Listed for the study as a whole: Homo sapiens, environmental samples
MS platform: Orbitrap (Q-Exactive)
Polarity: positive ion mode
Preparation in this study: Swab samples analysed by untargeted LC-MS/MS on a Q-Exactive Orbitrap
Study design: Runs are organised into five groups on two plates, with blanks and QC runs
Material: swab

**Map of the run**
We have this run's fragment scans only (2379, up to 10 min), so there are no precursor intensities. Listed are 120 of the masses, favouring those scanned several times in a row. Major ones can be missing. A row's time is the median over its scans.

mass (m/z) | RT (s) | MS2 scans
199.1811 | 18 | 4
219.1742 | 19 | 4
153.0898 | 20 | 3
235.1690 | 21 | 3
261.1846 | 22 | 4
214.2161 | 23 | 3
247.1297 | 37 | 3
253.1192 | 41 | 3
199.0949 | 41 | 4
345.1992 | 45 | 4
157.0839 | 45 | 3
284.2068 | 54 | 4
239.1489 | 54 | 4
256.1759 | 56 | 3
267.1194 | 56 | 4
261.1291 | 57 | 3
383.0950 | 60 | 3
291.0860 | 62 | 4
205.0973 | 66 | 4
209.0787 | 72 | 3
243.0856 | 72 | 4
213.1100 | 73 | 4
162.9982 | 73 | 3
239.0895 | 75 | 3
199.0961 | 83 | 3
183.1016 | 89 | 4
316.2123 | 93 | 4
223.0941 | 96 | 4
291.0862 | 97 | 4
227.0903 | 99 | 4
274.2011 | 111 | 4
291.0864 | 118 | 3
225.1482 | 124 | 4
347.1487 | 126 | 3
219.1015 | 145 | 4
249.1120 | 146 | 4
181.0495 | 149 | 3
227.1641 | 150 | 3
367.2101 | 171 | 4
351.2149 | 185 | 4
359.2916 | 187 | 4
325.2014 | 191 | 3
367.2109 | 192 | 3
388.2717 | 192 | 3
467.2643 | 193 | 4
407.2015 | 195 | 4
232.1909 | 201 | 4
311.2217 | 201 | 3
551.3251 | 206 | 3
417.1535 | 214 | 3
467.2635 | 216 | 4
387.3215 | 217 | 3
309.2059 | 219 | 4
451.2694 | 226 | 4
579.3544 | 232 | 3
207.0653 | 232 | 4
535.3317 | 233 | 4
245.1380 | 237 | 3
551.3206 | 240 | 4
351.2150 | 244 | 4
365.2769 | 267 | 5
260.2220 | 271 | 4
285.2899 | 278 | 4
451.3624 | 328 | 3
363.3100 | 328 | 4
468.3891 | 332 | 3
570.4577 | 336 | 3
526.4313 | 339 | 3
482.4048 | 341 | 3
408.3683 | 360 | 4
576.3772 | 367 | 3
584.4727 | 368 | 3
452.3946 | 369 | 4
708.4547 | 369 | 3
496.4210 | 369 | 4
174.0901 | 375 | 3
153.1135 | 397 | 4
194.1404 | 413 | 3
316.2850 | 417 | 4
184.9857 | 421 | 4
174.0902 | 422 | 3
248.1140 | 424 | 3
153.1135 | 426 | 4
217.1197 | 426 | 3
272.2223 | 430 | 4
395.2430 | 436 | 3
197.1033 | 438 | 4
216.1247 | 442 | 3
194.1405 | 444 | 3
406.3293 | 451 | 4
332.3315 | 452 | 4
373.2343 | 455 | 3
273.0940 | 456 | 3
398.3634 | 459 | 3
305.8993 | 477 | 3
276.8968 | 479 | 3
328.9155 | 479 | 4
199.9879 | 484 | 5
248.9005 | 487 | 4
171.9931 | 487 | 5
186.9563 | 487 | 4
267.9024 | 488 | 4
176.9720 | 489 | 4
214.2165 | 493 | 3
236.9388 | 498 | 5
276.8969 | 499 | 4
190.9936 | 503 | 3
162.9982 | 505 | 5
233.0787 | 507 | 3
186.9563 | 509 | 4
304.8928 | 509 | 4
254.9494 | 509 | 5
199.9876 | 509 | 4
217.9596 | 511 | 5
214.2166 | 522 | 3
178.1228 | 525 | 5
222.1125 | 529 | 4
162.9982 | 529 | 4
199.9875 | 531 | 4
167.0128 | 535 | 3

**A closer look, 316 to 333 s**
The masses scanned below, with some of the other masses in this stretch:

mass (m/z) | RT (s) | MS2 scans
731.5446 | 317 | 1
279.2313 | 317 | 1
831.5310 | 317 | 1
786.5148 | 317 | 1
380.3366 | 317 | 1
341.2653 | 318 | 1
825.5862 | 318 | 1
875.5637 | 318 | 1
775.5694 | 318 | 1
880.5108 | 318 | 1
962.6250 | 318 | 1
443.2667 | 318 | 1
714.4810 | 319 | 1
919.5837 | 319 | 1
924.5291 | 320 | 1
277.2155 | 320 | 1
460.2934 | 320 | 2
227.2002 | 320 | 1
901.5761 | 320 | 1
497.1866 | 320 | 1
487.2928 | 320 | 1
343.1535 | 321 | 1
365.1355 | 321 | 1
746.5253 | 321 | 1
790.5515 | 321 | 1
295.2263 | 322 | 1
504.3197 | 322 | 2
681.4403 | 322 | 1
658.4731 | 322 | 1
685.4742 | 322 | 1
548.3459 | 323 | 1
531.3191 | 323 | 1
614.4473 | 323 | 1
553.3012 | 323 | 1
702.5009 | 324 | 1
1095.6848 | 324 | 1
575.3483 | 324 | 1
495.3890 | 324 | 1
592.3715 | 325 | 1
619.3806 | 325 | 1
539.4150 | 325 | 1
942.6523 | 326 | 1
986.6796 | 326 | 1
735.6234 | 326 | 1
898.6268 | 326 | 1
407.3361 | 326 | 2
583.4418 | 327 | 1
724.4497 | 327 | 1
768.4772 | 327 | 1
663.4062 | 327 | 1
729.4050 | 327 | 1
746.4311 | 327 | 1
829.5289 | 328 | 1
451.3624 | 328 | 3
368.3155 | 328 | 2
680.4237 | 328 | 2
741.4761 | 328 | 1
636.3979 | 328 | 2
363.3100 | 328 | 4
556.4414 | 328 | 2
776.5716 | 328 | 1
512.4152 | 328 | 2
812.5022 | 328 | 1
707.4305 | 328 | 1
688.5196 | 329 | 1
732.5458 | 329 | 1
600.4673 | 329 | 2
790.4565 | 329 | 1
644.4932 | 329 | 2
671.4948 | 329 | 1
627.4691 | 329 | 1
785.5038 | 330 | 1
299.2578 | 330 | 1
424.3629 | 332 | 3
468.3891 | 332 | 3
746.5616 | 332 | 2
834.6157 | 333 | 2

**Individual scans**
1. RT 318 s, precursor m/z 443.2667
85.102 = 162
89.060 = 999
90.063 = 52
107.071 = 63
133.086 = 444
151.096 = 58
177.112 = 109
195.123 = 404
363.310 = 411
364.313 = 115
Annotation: [M+H]+ of C20H42O8S; probably CCCCCCCCCCCCOCCOCCOCCOCCOS(=O)(=O)O or a near isomer. Likely class: Organic sulfuric acids and derivatives.
Peak assignments: 363.310 = C20H43O5+ (loss of SO3) | 195.123 = C8H19O5+ | 177.112 = C8H17O4+ | 151.096 = C6H15O4+ | 133.086 = C6H13O3+ | 107.071 = C4H11O3+ | 89.060 = C4H9O2+ | 85.102 = C6H13+

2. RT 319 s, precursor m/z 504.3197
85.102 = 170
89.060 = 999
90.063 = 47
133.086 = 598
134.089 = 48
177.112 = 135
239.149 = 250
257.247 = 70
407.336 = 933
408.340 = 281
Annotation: [M+NH4]+ of C22H46O9S; probably C12-alkyl-5-ethoxy-sulfate, CCCCCCCCCCCCOCCOCCOCCOCCOCCOS(=O)(=O)O or a near isomer. Likely class: Organic sulfuric acids and derivatives.
Peak assignments: 407.336 = C22H47O6+ (loss of H3NO3S) | 257.247 = C16H33O2+ | 239.149 = C10H23O6+ | 177.112 = C8H17O4+ | 133.086 = C6H13O3+ | 89.060 = C4H9O2+ | 85.102 = C6H13+

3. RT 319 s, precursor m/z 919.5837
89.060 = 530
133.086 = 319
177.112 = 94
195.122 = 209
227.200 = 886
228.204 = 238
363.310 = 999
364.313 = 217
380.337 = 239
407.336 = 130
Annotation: Fragments with one fitting formula: 89.060 C4H9O2+.

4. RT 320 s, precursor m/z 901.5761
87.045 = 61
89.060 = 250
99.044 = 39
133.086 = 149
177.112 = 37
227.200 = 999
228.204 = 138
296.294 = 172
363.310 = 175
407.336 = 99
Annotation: Fragments with one fitting formula: 133.086 C6H13O3+, 89.060 C4H9O2+, 87.045 C4H7O2+.

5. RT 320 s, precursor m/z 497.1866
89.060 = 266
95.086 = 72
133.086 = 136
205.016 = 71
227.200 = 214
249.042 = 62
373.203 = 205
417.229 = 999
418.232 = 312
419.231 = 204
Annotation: Mass differences fit SO3 to 417.229. Fragments with one fitting formula: 133.086 C6H13O3+, 95.086 C7H11+, 89.060 C4H9O2+.

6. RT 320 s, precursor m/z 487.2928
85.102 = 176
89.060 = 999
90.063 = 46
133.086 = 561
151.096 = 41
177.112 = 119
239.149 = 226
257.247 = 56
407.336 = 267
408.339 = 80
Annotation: Elutes with scan 2, and together they fit one molecule, C22H46O9S, as [M+NH4]+ there and [M+H]+ here. Tentatively C12-alkyl-5-ethoxy-sulfate, CCCCCCCCCCCCOCCOCCOCCOCCOCCOS(=O)(=O)O or a related isomer (C22H46O9S, [M+H]+). Likely class: Organic sulfuric acids and derivatives.
Peak assignments: 407.336 = C22H47O6+ (loss of SO3) | 257.247 = C16H33O2+ | 239.149 = C10H23O6+ | 177.112 = C8H17O4+ | 151.096 = C6H15O4+ | 133.086 = C6H13O3+ | 89.060 = C4H9O2+ | 85.102 = C6H13+

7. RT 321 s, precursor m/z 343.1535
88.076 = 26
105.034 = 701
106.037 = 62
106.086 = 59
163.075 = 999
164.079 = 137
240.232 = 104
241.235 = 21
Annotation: [M+H]+ of C20H22O5; best candidate, uncertain: Di(propylene glycol) dibenzoate, CC(COCC(C)OC(=O)c1ccccc1)OC(=O)c1ccccc1. Likely class: Benzene and substituted derivatives.
Peak assignments: 163.075 = C10H11O2+ | 105.034 = C7H5O+
Candidates for C20H22O5 [M+H]+, with the chance of each: Di(propylene glycol) dibenzoate, CC(COCC(C)OC(=O)c1ccccc1)OC(=O)c1ccccc1, p=0.61 | 2-(2-benzoyloxypropoxy)propyl benzoate, CC(COC(=O)c1ccccc1)OCC(C)OC(=O)c1ccccc1, p=0.11 | 3-(3-benzoyloxypropoxy)propyl benzoate, O=C(OCCCOCCCOC(=O)c1ccccc1)c1ccccc1, p=0.10 | 2-(1-benzoyloxypropan-2-yloxy)propyl benzoate, CC(COC(=O)c1ccccc1)OC(C)COC(=O)c1ccccc1, p=0.09 | other, p=0.09

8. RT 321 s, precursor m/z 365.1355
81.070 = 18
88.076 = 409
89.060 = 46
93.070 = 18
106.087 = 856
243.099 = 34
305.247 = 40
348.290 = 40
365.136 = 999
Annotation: Appears at about the same time as scan 7, and the two masses fit one molecule, C20H22O5, as [M+H]+ there and [M+Na]+ here. So this ion is probably C20H22NaO5+.

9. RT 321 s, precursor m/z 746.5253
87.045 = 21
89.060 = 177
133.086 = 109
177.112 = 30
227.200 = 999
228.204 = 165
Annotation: [M+NH4]+ of C36H72O14; probably CCCCCCCCCCCC(=O)OCCOCCOCCOCCOCCOCCOCCOCCOCCOCCOCCOCCO or a near isomer. Likely class: Fatty Acyls.
Peak assignments: 227.200 = C14H27O2+ | 133.086 = C6H13O3+ | 89.060 = C4H9O2+

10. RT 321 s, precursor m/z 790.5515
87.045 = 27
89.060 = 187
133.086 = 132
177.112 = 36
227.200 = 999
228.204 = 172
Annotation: [M+NH4]+ of C38H76O15; probably CCCCCCCCCCCC(=O)OCCOCCOCCOCCOCCOCCOCCOCCOCCOCCOCCOCCOCCO or a near isomer. Likely class: Fatty Acyls.
Peak assignments: 227.200 = C14H27O2+ | 133.086 = C6H13O3+ | 89.060 = C4H9O2+

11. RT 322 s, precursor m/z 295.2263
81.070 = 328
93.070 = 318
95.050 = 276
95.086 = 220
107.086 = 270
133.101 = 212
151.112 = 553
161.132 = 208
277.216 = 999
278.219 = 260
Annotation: Tentatively the lipid FA 18:3;O (C18H30O3, [M+H]+).
Peak assignments: 277.216 = C18H29O2+ (loss of H2O) | 161.132 = C12H17+ | 151.112 = C10H15O+ | 133.101 = C10H13+ | 107.086 = C8H11+ | 95.086 = C7H11+ | 95.050 = C6H7O+ | 93.070 = C7H9+ | 81.070 = C6H9+

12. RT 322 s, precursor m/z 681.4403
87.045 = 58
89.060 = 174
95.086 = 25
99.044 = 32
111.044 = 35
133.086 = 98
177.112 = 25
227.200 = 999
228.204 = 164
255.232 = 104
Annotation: Fragments with one fitting formula: 133.086 C6H13O3+, 89.060 C4H9O2+, 87.045 C4H7O2+. Ranked ion formulas (unconfirmed): C34H65O13+ 0.27.

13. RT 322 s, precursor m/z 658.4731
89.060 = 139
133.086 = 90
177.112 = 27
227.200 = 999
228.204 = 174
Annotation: [M+NH4]+ of C32H64O12; probably CCCCCCCCCCCC(=O)OCCOCCOCCOCCOCCOCCOCCOCCOCCOCCO or a near isomer. Likely class: Fatty Acyls.
Peak assignments: 227.200 = C14H27O2+ | 133.086 = C6H13O3+ | 89.060 = C4H9O2+

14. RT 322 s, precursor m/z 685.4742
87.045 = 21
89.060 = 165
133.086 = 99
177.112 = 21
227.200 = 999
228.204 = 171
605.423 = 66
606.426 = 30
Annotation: [M+H]+ of C34H68O13; probably CCCCCCCCCCCC(=O)OCCOCCOCCOCCOCCOCCOCCOCCOCCOCCOCCO or a near isomer.
Peak assignments: 227.200 = C14H27O2+ | 133.086 = C6H13O3+ | 89.060 = C4H9O2+

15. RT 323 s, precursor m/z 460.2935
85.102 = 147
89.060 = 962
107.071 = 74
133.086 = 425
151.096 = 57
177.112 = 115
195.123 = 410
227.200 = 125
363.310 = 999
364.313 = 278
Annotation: Elutes with scan 1, and together they fit one molecule, C20H42O8S, as [M+H]+ there and [M+NH4]+ here. [M+NH4]+ of C20H42O8S; probably CCCCCCCCCCCCOCCOCCOCCOCCOS(=O)(=O)O or a near isomer.
Peak assignments: 363.310 = C20H43O5+ (loss of H3NO3S) | 227.200 = C14H27O2+ | 195.123 = C8H19O5+ | 177.112 = C8H17O4+ | 151.096 = C6H15O4+ | 133.086 = C6H13O3+ | 107.071 = C4H11O3+ | 89.060 = C4H9O2+ | 85.102 = C6H13+

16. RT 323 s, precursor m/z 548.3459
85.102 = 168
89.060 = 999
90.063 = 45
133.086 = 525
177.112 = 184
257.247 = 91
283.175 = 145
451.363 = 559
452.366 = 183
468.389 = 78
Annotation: Tentatively CCCCCCCCCCCCOCCOCCOCCOCCOCCOCCOS(=O)(=O)O or a related isomer (C24H50O10S, [M+NH4]+). Likely class: Organic sulfuric acids and derivatives.
Peak assignments: 451.363 = C24H51O7+ (loss of H3NO3S) | 283.175 = C12H27O7+ | 257.247 = C16H33O2+ | 177.112 = C8H17O4+ | 133.086 = C6H13O3+ | 89.060 = C4H9O2+ | 85.102 = C6H13+

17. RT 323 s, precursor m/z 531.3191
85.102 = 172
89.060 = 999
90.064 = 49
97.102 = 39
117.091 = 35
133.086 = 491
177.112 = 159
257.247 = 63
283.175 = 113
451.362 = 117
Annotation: Elutes with scan 16, and together they fit one molecule, C24H50O10S, as [M+NH4]+ there and [M+H]+ here. Tentatively CCCCCCCCCCCCOCCOCCOCCOCCOCCOCCOS(=O)(=O)O or a related isomer (C24H50O10S, [M+H]+).
Peak assignments: 451.362 = C24H51O7+ (loss of SO3) | 283.175 = C12H27O7+ | 257.247 = C16H33O2+ | 177.112 = C8H17O4+ | 133.086 = C6H13O3+ | 89.060 = C4H9O2+ | 85.102 = C6H13+

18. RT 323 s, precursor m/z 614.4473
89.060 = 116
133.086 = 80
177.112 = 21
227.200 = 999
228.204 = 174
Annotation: Tentatively CCCCCCCCCCCC(=O)OCCOCCOCCOCCOCCOCCOCCOCCOCCO or a related isomer (C30H60O11, [M+NH4]+). Likely class: Fatty Acyls.
Peak assignments: 227.200 = C14H27O2+ | 133.086 = C6H13O3+ | 89.060 = C4H9O2+

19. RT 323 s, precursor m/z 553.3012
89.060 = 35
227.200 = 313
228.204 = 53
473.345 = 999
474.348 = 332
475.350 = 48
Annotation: Appears at about the same time as scan 16, and together they fit one molecule, C24H50O10S, as [M+NH4]+ there and [M+Na]+ here. Tentatively CCCCCCCCCCCCOCCOCCOCCOCCOCCOCCOS(=O)(=O)O or a related isomer (C24H50O10S, [M+Na]+). Likely class: Organic sulfuric acids and derivatives.
Peak assignments: 473.345 = C24H50NaO7+ (loss of SO3) | 227.200 = C14H27O2+

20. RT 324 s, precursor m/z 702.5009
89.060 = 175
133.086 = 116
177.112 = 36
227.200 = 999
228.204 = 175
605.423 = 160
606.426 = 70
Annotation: Appears at about the same time as scan 14, and together they fit one molecule, C34H68O13, as [M+H]+ there and [M+NH4]+ here. [M+NH4]+ of C34H68O13; probably CCCCCCCCCCCC(=O)OCCOCCOCCOCCOCCOCCOCCOCCOCCOCCOCCO or a near isomer. Likely class: Fatty Acyls.
Peak assignments: 227.200 = C14H27O2+ | 133.086 = C6H13O3+ | 89.060 = C4H9O2+

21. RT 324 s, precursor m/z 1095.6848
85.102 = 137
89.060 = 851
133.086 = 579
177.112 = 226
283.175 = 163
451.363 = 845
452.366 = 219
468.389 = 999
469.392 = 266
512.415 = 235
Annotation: Fragments with one fitting formula: 133.086 C6H13O3+, 89.060 C4H9O2+, 85.102 C6H13+.

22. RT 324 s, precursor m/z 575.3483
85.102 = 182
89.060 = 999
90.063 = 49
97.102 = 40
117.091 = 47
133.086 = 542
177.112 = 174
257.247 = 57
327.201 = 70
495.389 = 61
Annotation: Tentatively CCCCCCCCCCCCOCCOCCOCCOCCOCCOCCOCCOS(=O)(=O)O or a related isomer (C26H54O11S, [M+H]+). Likely class: Organic sulfuric acids and derivatives.
Peak assignments: 495.389 = C26H55O8+ (loss of SO3) | 327.201 = C14H31O8+ | 257.247 = C16H33O2+ | 177.112 = C8H17O4+ | 133.086 = C6H13O3+ | 117.091 = C6H13O2+ | 97.102 = C7H13+ | 89.060 = C4H9O2+ | 85.102 = C6H13+

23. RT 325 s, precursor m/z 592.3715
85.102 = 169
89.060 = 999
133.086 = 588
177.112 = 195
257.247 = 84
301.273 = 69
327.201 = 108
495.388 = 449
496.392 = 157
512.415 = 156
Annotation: Tentatively CCCCCCCCCCCCOCCOCCOCCOCCOCCOCCOCCOS(=O)(=O)O or a related isomer (C26H54O11S, [M+NH4]+). Likely class: Organic sulfuric acids and derivatives.
Peak assignments: 495.388 = C26H55O8+ (loss of H3NO3S) | 327.201 = C14H31O8+ | 301.273 = C18H37O3+ | 257.247 = C16H33O2+ | 177.112 = C8H17O4+ | 133.086 = C6H13O3+ | 89.060 = C4H9O2+ | 85.102 = C6H13+

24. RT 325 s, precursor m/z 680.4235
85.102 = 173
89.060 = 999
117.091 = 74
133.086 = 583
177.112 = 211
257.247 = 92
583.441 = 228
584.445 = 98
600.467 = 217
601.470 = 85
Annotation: Tentatively CCCCCCCCCCCCOCCOCCOCCOCCOCCOCCOCCOCCOCCOS(=O)(=O)O or a related isomer (C30H62O13S, [M+NH4]+). Likely class: Organic sulfuric acids and derivatives.
Peak assignments: 583.441 = C30H63O10+ (loss of H3NO3S) | 257.247 = C16H33O2+ | 177.112 = C8H17O4+ | 133.086 = C6H13O3+ | 117.091 = C6H13O2+ | 89.060 = C4H9O2+ | 85.102 = C6H13+

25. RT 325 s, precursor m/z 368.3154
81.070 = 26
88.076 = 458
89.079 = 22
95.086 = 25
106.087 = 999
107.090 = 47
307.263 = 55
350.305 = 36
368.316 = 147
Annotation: Ion formula C22H42NO3+; adduct and structure open. Likely class: Fatty Acyls.
Peak assignments: 368.316 = C22H42NO3+ precursor | 307.263 = C20H35O2+ (loss of C2H7NO) | 106.087 = C4H12NO2+ | 88.076 = C4H10NO+

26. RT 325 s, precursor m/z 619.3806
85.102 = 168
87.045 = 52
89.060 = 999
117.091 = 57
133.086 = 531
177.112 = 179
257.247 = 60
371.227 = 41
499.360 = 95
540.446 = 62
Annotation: Fragments with one fitting formula: 117.091 C6H13O2+, 89.060 C4H9O2+, 87.045 C4H7O2+, 85.102 C6H13+.

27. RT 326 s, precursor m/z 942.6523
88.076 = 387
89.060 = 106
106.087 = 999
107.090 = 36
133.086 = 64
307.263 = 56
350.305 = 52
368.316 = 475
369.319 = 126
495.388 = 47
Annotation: Fragments with one fitting formula: 106.087 C4H12NO2+, 89.060 C4H9O2+, 88.076 C4H10NO+.

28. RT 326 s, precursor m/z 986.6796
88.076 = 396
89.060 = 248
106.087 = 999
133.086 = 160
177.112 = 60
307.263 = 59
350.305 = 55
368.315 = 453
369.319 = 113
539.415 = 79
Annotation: Fragments with one fitting formula: 106.087 C4H12NO2+, 89.060 C4H9O2+, 88.076 C4H10NO+.

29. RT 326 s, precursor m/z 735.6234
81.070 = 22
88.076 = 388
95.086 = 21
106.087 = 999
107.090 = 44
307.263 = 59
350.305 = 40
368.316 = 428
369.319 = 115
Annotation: Ion formula C44H83N2O6+; adduct and structure open. Likely class: Fatty Acyls.
Peak assignments: 368.316 = C22H42NO3+ | 350.305 = C22H40NO2+ | 307.263 = C20H35O2+ | 106.087 = C4H12NO2+ | 88.076 = C4H10NO+

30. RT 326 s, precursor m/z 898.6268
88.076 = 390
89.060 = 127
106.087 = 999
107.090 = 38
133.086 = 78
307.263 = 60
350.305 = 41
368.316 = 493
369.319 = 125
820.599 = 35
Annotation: Fragments with one fitting formula: 133.086 C6H13O3+, 106.087 C4H12NO2+, 89.060 C4H9O2+, 88.076 C4H10NO+.

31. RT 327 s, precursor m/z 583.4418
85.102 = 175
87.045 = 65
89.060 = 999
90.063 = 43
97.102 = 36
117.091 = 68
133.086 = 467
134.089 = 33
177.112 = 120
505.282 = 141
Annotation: [M+H]+ of C30H62O10; probably Polidocanol, CCCCCCCCCCCCOCCOCCOCCOCCOCCOCCOCCOCCOCCO or a near isomer.
Peak assignments: 177.112 = C8H17O4+ | 133.086 = C6H13O3+ | 117.091 = C6H13O2+ | 89.060 = C4H9O2+ | 87.045 = C4H7O2+ | 85.102 = C6H13+

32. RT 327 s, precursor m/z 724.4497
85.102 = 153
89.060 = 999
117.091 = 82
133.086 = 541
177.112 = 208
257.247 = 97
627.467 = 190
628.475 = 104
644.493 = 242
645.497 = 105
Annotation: Tentatively CCCCCCCCCCCCOCCOCCOCCOCCOCCOCCOCCOCCOCCOCCOS(=O)(=O)O or a related isomer (C32H66O14S, [M+NH4]+). Likely class: Organic sulfuric acids and derivatives.
Peak assignments: 627.467 = C32H67O11+ (loss of H3NO3S) | 257.247 = C16H33O2+ | 177.112 = C8H17O4+ | 133.086 = C6H13O3+ | 117.091 = C6H13O2+ | 89.060 = C4H9O2+ | 85.102 = C6H13+

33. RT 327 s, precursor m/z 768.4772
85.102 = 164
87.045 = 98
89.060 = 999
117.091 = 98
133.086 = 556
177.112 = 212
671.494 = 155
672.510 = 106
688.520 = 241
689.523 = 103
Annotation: C34H74NO15S+; most likely C34H70O15S as [M+NH4]+. No structure assigned.
Peak assignments: 671.494 = C34H71O12+ (loss of H3NO3S) | 177.112 = C8H17O4+ | 133.086 = C6H13O3+ | 117.091 = C6H13O2+ | 89.060 = C4H9O2+ | 87.045 = C4H7O2+ | 85.102 = C6H13+
Candidates for C34H70O15S [M+NH4]+, with the chance of each: CCCCCCCCCCCCOCCOCCOCCOCCOCCOCCOCCOCCOCCOCCOCCOS(=O)(=O)O, p=0.47 | other, p=0.53

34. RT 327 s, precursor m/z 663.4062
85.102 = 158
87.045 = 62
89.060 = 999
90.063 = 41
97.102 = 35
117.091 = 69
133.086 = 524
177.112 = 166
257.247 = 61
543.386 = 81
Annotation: Fragments with one fitting formula: 117.091 C6H13O2+, 89.060 C4H9O2+, 87.045 C4H7O2+, 85.102 C6H13+. Ranked ion formulas (unconfirmed): C32H59N2O12+ 0.12.

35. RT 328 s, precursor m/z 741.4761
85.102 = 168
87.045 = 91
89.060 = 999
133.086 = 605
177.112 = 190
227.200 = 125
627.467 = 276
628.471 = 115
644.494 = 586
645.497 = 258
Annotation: C38H70NaO12+; most likely C38H70O12 as [M+Na]+. No structure assigned. Another ion of the same compound would help confirm this.
Peak assignments: 627.467 = C32H67O11+ | 227.200 = C14H27O2+ | 177.112 = C8H17O4+ | 133.086 = C6H13O3+ | 89.060 = C4H9O2+ | 87.045 = C4H7O2+ | 85.102 = C6H13+

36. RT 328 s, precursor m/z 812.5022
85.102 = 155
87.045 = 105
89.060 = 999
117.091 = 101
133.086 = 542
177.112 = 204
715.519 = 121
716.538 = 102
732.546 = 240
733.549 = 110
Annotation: Tentatively CCCCCCCCCCCCOCCOCCOCCOCCOCCOCCOCCOCCOCCOCCOCCOCCOS(=O)(=O)O or a related isomer (C36H74O16S, [M+NH4]+).
Peak assignments: 715.519 = C36H75O13+ (loss of H3NO3S) | 177.112 = C8H17O4+ | 133.086 = C6H13O3+ | 117.091 = C6H13O2+ | 89.060 = C4H9O2+ | 87.045 = C4H7O2+ | 85.102 = C6H13+

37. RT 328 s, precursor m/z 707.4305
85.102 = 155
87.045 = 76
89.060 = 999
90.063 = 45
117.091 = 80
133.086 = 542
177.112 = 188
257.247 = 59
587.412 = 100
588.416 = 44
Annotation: Fragments with one fitting formula: 133.086 C6H13O3+, 117.091 C6H13O2+, 89.060 C4H9O2+, 87.045 C4H7O2+, 85.102 C6H13+.

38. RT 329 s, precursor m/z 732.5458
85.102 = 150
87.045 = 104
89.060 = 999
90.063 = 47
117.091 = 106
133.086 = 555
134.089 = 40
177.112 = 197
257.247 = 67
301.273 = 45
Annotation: Tentatively CCCCCCCCCCCCOCCOCCOCCOCCOCCOCCOCCOCCOCCOCCOCCOCCO or a related isomer (C36H74O13, [M+NH4]+).
Peak assignments: 301.273 = C18H37O3+ | 257.247 = C16H33O2+ | 177.112 = C8H17O4+ | 133.086 = C6H13O3+ | 117.091 = C6H13O2+ | 89.060 = C4H9O2+ | 87.045 = C4H7O2+ | 85.102 = C6H13+

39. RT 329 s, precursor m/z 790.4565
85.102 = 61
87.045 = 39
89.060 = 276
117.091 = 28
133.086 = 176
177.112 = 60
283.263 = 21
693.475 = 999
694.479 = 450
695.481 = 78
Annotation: Best ion formula, uncertain: C34H73NNaO15S+. Another ion of the same compound would help confirm this.
Peak assignments: 693.475 = C34H70NaO12+ (loss of H3NO3S) | 177.112 = C8H17O4+ | 133.086 = C6H13O3+ | 89.060 = C4H9O2+ | 85.102 = C6H13+

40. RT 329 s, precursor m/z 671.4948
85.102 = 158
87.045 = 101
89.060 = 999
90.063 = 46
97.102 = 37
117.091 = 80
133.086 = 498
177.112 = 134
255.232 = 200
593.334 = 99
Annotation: C34H71O12+; most likely C34H70O12 as [M+H]+. No structure assigned. Likely class: Organooxygen compounds.
Peak assignments: 255.232 = C16H31O2+ | 177.112 = C8H17O4+ | 133.086 = C6H13O3+ | 117.091 = C6H13O2+ | 89.060 = C4H9O2+ | 87.045 = C4H7O2+ | 85.102 = C6H13+
Candidates for C34H70O12 [M+H]+, with the chance of each: CCCCCCCCCCCCOCCOCCOCCOCCOCCOCCOCCOCCOCCOCCOCCO, p=0.40 | other, p=0.60

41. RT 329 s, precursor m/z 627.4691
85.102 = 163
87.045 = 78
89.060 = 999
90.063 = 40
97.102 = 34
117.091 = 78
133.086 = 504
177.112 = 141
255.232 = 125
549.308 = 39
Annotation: Tentatively CCCCCCCCCCCCOCCOCCOCCOCCOCCOCCOCCOCCOCCOCCO or a related isomer (C32H66O11, [M+H]+). Likely class: Organooxygen compounds.
Peak assignments: 255.232 = C16H31O2+ | 177.112 = C8H17O4+ | 133.086 = C6H13O3+ | 117.091 = C6H13O2+ | 89.060 = C4H9O2+ | 87.045 = C4H7O2+ | 85.102 = C6H13+

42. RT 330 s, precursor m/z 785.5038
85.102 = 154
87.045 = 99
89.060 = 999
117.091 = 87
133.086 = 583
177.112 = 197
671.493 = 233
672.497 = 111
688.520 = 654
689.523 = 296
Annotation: Best ion formula, uncertain: C40H74NaO13+. Another ion of the same compound would help confirm this.
Peak assignments: 671.493 = C34H71O12+ | 177.112 = C8H17O4+ | 133.086 = C6H13O3+ | 117.091 = C6H13O2+ | 89.060 = C4H9O2+ | 87.045 = C4H7O2+ | 85.102 = C6H13+

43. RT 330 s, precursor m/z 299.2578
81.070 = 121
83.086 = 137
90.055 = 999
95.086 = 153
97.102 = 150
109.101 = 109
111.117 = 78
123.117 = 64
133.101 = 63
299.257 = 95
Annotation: C18H35O3+; most likely C18H34O3 as [M+H]+. No structure assigned. Some main peaks are unassigned, so the spectrum may be mixed.

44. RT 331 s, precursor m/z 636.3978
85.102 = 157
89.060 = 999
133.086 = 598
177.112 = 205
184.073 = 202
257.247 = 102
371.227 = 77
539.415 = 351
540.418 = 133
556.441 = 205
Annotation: [M+NH4]+ of C28H58O12S; probably CCCCCCCCCCCCOCCOCCOCCOCCOCCOCCOCCOCCOS(=O)(=O)O or a near isomer. Likely class: Organic sulfuric acids and derivatives.
Peak assignments: 539.415 = C28H59O9+ (loss of H3NO3S) | 371.227 = C16H35O9+ | 257.247 = C16H33O2+ | 177.112 = C8H17O4+ | 133.086 = C6H13O3+ | 89.060 = C4H9O2+ | 85.102 = C6H13+

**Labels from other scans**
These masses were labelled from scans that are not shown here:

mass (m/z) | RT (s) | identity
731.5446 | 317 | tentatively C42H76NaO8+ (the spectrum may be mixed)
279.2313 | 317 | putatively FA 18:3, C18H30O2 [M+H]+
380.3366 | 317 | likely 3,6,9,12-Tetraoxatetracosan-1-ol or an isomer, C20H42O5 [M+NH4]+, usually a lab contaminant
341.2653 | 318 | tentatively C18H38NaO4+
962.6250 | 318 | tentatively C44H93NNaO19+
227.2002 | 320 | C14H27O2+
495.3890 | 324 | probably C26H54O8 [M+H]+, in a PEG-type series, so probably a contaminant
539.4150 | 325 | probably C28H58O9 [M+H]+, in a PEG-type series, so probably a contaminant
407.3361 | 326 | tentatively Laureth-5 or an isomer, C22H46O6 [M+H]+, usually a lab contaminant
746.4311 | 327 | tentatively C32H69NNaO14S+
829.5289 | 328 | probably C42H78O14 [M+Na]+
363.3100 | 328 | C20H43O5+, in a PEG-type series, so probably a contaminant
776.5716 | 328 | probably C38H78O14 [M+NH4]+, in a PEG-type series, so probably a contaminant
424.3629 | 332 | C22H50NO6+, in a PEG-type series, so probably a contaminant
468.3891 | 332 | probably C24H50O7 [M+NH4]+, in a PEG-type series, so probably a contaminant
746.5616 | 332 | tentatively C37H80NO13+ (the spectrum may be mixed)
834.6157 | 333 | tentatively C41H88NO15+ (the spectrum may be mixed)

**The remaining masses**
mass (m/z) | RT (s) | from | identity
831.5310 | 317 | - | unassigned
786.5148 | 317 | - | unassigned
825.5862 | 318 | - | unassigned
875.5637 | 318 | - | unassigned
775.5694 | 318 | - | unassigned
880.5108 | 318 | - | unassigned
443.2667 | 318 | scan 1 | likely CCCCCCCCCCCCOCCOCCOCCOCCOS(=O)(=O)O or an isomer, C20H42O8S [M+H]+, usually a lab contaminant
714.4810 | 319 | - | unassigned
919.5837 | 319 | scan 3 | unassigned
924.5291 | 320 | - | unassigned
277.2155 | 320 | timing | probably [M+H-H2O]+ of the molecule that gives 295.2263 (tentatively FA 18:3;O)
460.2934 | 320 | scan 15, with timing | probably [M+NH4]+ of the molecule that gives 443.2667 (likely CCCCCCCCCCCCOCCOCCOCCOCCOS(=O)(=O)O or an isomer), usually a lab contaminant
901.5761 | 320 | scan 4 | unassigned
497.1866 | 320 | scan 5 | unassigned
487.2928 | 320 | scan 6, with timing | probably [M+H]+ of the molecule that gives 504.3197 (likely C12-alkyl-5-ethoxy-sulfate or an isomer), usually a lab contaminant
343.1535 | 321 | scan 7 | tentatively Di(propylene glycol) dibenzoate, C20H22O5 [M+H]+, usually a lab contaminant
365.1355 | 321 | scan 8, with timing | probably [M+Na]+ of the molecule that gives 343.1535 (tentatively Di(propylene glycol) dibenzoate), usually a lab contaminant
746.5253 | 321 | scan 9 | likely CCCCCCCCCCCC(=O)OCCOCCOCCOCCOCCOCCOCCOCCOCCOCCOCCOCCO or an isomer, C36H72O14 [M+NH4]+, usually a lab contaminant
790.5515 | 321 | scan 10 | likely CCCCCCCCCCCC(=O)OCCOCCOCCOCCOCCOCCOCCOCCOCCOCCOCCOCCOCCO or an isomer, C38H76O15 [M+NH4]+, usually a lab contaminant
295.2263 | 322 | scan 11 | tentatively FA 18:3;O, C18H30O3 [M+H]+
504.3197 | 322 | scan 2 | likely C12-alkyl-5-ethoxy-sulfate or an isomer, C22H46O9S [M+NH4]+, usually a lab contaminant
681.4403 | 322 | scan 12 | unassigned
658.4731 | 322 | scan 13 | likely CCCCCCCCCCCC(=O)OCCOCCOCCOCCOCCOCCOCCOCCOCCOCCO or an isomer, C32H64O12 [M+NH4]+, usually a lab contaminant
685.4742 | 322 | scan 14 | likely CCCCCCCCCCCC(=O)OCCOCCOCCOCCOCCOCCOCCOCCOCCOCCOCCO or an isomer, C34H68O13 [M+H]+, usually a lab contaminant
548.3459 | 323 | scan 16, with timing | probably [M+NH4]+ of the molecule that gives 531.3191 (tentatively CCCCCCCCCCCCOCCOCCOCCOCCOCCOCCOS(=O)(=O)O or an isomer), usually a lab contaminant
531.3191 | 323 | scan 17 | tentatively CCCCCCCCCCCCOCCOCCOCCOCCOCCOCCOS(=O)(=O)O or an isomer, C24H50O10S [M+H]+, usually a lab contaminant
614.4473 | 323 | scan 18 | tentatively CCCCCCCCCCCC(=O)OCCOCCOCCOCCOCCOCCOCCOCCOCCO or an isomer, C30H60O11 [M+NH4]+, usually a lab contaminant
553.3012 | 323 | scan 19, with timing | probably [M+Na]+ of the molecule that gives 531.3191 (tentatively CCCCCCCCCCCCOCCOCCOCCOCCOCCOCCOS(=O)(=O)O or an isomer), usually a lab contaminant
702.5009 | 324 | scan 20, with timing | probably [M+NH4]+ of the molecule that gives 685.4742 (C34H68O13), usually a lab contaminant
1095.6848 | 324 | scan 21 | unassigned
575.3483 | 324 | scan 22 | tentatively CCCCCCCCCCCCOCCOCCOCCOCCOCCOCCOCCOS(=O)(=O)O or an isomer, C26H54O11S [M+H]+, usually a lab contaminant
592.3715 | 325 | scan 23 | tentatively CCCCCCCCCCCCOCCOCCOCCOCCOCCOCCOCCOS(=O)(=O)O or an isomer, C26H54O11S [M+NH4]+, usually a lab contaminant
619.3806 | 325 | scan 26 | unassigned
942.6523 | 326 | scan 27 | unassigned
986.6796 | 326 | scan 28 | unassigned
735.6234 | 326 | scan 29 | C44H83N2O6+
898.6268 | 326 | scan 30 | unassigned
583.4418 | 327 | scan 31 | likely Polidocanol or an isomer, C30H62O10 [M+H]+, usually a lab contaminant
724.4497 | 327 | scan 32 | tentatively CCCCCCCCCCCCOCCOCCOCCOCCOCCOCCOCCOCCOCCOCCOS(=O)(=O)O or an isomer, C32H66O14S [M+NH4]+, usually a lab contaminant
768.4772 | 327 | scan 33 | probably C34H70O15S [M+NH4]+, in a PEG-type series, so probably a contaminant
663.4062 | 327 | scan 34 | unassigned
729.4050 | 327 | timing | probably [M+Na]+ of the molecule that gives 724.4497 (C32H66O14S), usually a lab contaminant
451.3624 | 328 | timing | probably [M+H]+ of the molecule that gives 468.3891 (C24H50O7), in a PEG-type series, so probably a contaminant
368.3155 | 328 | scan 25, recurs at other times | C22H42NO3+ (perhaps background, or a peak's tail)
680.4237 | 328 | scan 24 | tentatively CCCCCCCCCCCCOCCOCCOCCOCCOCCOCCOCCOCCOCCOS(=O)(=O)O or an isomer, C30H62O13S [M+NH4]+, usually a lab contaminant
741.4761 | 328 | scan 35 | probably C38H70O12 [M+Na]+
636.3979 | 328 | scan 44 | likely CCCCCCCCCCCCOCCOCCOCCOCCOCCOCCOCCOCCOS(=O)(=O)O or an isomer, C28H58O12S [M+NH4]+, usually a lab contaminant
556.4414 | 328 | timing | probably [M+NH4]+ of the molecule that gives 539.4150 (C28H58O9), in a PEG-type series, so probably a contaminant
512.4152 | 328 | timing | probably [M+NH4]+ of the molecule that gives 495.3890 (C26H54O8), in a PEG-type series, so probably a contaminant
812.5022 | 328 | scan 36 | tentatively CCCCCCCCCCCCOCCOCCOCCOCCOCCOCCOCCOCCOCCOCCOCCOCCOS(=O)(=O)O or an isomer, C36H74O16S [M+NH4]+, usually a lab contaminant
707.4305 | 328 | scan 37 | unassigned
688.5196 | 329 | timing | probably [M+NH4]+ of the molecule that gives 671.4948 (C34H70O12), in a PEG-type series, so probably a contaminant
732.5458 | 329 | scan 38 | tentatively CCCCCCCCCCCCOCCOCCOCCOCCOCCOCCOCCOCCOCCOCCOCCOCCO or an isomer, C36H74O13 [M+NH4]+, usually a lab contaminant
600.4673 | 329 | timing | probably [M+NH4]+ of the molecule that gives 583.4418 (likely Polidocanol or an isomer), usually a lab contaminant
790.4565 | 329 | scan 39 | tentatively C34H73NNaO15S+
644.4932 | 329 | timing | probably [M+NH4]+ of the molecule that gives 627.4691 (tentatively CCCCCCCCCCCCOCCOCCOCCOCCOCCOCCOCCOCCOCCOCCO or an isomer), usually a lab contaminant
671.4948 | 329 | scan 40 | probably C34H70O12 [M+H]+, in a PEG-type series, so probably a contaminant
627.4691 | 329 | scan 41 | tentatively CCCCCCCCCCCCOCCOCCOCCOCCOCCOCCOCCOCCOCCOCCO or an isomer, C32H66O11 [M+H]+, usually a lab contaminant
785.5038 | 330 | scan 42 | tentatively C40H74NaO13+
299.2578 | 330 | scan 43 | probably C18H34O3 [M+H]+ (the spectrum may be mixed)

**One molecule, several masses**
- At 318 s, 2 masses probably come from one molecule, likely CCCCCCCCCCCCOCCOCCOCCOCCOS(=O)(=O)O or an isomer (C20H42O8S), usually a lab contaminant: 443.2667 [M+H]+ and 460.2934 [M+NH4]+.
- At 321 s, 2 masses probably come from one molecule, tentatively Di(propylene glycol) dibenzoate (C20H22O5), usually a lab contaminant: 343.1535 [M+H]+ and 365.1355 [M+Na]+.
- At 322 s, 2 masses probably come from one molecule, tentatively FA 18:3;O (C18H30O3): 295.2263 [M+H]+ and 277.2155 [M+H-H2O]+.
- At 322 s, 2 masses probably come from one molecule, likely C12-alkyl-5-ethoxy-sulfate or an isomer (C22H46O9S), usually a lab contaminant: 504.3197 [M+NH4]+ and 487.2928 [M+H]+.
- At 322 s, 2 masses probably come from one molecule, likely CCCCCCCCCCCC(=O)OCCOCCOCCOCCOCCOCCOCCOCCOCCOCCOCCO or an isomer (C34H68O13), usually a lab contaminant: 685.4742 [M+H]+ and 702.5009 [M+NH4]+.
- At 323 s, 3 masses probably come from one molecule, tentatively CCCCCCCCCCCCOCCOCCOCCOCCOCCOCCOS(=O)(=O)O or an isomer (C24H50O10S), usually a lab contaminant: 531.3191 [M+H]+, 553.3012 [M+Na]+ and 548.3459 [M+NH4]+.
- At 324 s, 2 masses probably come from one molecule, C26H54O8, in a PEG-type series, so probably a contaminant: 495.3890 [M+H]+ and 512.4152 [M+NH4]+.
- At 325 s, 2 masses probably come from one molecule, C28H58O9, in a PEG-type series, so probably a contaminant: 539.4150 [M+H]+ and 556.4414 [M+NH4]+.
- At 327 s, 2 masses probably come from one molecule, likely Polidocanol or an isomer (C30H62O10), usually a lab contaminant: 583.4418 [M+H]+ and 600.4673 [M+NH4]+.
- At 327 s, 2 masses probably come from one molecule, tentatively CCCCCCCCCCCCOCCOCCOCCOCCOCCOCCOCCOCCOCCOCCOS(=O)(=O)O or an isomer (C32H66O14S), usually a lab contaminant: 724.4497 [M+NH4]+ and 729.4050 [M+Na]+.
- At 329 s, 2 masses probably come from one molecule, C34H70O12, in a PEG-type series, so probably a contaminant: 671.4948 [M+H]+ and 688.5196 [M+NH4]+.
- At 329 s, 2 masses probably come from one molecule, tentatively CCCCCCCCCCCCOCCOCCOCCOCCOCCOCCOCCOCCOCCOCCO or an isomer (C32H66O11), usually a lab contaminant: 627.4691 [M+H]+ and 644.4932 [M+NH4]+.
- At 332 s, 2 masses probably come from one molecule, C24H50O7, in a PEG-type series, so probably a contaminant: 468.3891 [M+NH4]+ and 451.3624 [M+H]+.